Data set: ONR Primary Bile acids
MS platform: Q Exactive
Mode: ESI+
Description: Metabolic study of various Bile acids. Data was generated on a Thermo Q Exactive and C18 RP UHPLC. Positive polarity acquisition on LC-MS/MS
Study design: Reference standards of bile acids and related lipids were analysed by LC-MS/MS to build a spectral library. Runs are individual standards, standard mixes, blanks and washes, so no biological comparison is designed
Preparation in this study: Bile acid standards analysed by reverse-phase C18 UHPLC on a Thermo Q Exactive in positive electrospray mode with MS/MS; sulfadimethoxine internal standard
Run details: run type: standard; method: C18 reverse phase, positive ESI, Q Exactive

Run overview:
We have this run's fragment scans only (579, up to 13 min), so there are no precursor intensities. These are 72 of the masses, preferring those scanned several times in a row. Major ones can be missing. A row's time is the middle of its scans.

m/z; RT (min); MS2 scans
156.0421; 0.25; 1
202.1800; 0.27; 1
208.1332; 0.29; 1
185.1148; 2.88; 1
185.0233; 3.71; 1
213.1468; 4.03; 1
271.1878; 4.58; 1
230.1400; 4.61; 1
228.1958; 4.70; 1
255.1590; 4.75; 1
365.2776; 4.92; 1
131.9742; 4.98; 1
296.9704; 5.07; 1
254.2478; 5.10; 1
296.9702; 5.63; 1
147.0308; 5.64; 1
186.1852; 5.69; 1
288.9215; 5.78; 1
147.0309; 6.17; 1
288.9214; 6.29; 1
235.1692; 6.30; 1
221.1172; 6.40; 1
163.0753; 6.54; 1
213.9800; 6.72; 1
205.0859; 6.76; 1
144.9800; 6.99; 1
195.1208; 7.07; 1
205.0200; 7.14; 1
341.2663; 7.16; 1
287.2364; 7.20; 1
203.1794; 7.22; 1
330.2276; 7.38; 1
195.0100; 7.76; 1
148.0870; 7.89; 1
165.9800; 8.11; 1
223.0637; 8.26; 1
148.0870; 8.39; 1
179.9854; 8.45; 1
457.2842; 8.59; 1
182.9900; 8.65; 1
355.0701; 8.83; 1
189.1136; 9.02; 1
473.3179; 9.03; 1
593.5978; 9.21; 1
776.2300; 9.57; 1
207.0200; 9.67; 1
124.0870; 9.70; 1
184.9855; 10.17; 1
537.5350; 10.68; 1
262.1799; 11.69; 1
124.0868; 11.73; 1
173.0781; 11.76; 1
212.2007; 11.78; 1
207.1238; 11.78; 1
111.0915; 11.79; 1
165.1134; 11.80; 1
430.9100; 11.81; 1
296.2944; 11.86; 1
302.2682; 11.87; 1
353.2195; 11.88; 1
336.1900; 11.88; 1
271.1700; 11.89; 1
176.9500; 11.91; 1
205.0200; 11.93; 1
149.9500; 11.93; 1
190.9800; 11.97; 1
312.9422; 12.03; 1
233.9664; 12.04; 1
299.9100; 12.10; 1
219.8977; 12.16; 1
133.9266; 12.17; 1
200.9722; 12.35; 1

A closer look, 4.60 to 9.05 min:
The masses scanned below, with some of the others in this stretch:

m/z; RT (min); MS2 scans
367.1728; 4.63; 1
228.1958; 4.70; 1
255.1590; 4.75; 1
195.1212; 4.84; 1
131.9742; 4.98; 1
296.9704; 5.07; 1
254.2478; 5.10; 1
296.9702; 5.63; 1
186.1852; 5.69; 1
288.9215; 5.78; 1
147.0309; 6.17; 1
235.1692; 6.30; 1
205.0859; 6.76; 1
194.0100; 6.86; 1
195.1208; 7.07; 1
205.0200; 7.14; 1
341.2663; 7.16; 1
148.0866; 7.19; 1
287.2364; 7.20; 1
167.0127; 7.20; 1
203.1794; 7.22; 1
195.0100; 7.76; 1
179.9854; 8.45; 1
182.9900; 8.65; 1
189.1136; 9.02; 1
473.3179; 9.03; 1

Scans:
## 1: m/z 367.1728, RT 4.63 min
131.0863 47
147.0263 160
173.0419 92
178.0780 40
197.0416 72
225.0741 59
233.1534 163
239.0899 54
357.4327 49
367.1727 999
Candidate ion formulas, none certain: C17H28NaO7+, score 0.46. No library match.

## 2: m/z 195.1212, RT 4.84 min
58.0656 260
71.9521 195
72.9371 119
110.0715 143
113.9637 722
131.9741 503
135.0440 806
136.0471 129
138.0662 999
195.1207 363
Tentative composition C11H16NO2+. What was isolated is the M+1 isotope of that ion.

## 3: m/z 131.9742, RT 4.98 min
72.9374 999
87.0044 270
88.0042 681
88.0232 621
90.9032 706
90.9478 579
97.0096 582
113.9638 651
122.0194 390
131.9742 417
Likely inorganic or metal-containing ion.

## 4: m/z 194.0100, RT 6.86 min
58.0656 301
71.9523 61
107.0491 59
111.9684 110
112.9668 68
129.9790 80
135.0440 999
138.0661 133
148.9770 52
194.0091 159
Formula: undetermined. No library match.

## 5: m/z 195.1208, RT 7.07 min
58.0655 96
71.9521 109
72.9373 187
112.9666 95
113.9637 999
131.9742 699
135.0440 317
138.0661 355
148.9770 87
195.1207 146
Tentative composition C11H16NO2+. What was isolated is the M+1 isotope of that ion.

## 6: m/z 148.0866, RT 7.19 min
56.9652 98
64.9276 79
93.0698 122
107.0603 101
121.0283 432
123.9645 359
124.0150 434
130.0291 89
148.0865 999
Tentative composition C8H10N3+. This spectrum alone may not be enough to confirm it.

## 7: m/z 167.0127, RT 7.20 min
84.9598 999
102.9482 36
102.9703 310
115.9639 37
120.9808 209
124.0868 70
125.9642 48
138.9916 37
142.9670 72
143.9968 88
Likely inorganic or metal-containing ion.

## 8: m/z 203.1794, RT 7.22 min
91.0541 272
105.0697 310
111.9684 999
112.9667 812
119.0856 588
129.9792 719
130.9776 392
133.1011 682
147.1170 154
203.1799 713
Tentative composition C15H23+. Much of the strong signal is not assigned to this ion.

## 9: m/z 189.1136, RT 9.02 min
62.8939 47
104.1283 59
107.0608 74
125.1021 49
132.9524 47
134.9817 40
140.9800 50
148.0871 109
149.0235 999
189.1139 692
Composition C10H13N4+; not identified further. A better scan would help confirm this. Much of the strong signal is not assigned to this ion.

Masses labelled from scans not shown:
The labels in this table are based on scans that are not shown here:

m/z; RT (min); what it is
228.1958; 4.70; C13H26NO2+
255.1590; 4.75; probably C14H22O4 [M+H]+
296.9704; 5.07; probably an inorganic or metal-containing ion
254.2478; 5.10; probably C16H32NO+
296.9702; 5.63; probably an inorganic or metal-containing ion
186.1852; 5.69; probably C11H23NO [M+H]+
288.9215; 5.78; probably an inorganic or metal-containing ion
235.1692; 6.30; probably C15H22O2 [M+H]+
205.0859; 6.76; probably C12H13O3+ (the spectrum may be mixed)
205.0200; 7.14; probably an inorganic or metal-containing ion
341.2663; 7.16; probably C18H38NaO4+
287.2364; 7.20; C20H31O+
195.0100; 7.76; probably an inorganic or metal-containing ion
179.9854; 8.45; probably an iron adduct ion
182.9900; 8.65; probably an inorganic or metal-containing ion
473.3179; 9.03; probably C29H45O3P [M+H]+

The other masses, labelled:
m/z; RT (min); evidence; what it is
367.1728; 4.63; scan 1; no label
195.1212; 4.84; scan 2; perhaps an isotope peak of C11H16NO2+
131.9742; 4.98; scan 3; probably an inorganic or metal-containing ion
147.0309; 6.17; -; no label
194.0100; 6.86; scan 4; no label
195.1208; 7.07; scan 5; perhaps an isotope peak of C11H16NO2+
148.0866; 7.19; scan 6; tentatively C8H10N3+
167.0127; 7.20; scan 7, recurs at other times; probably an inorganic or metal-containing ion (perhaps background, or a peak's tail)
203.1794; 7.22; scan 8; tentatively C15H23+ (the spectrum may be mixed)
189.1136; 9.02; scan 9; probably C10H13N4+ (the spectrum may be mixed)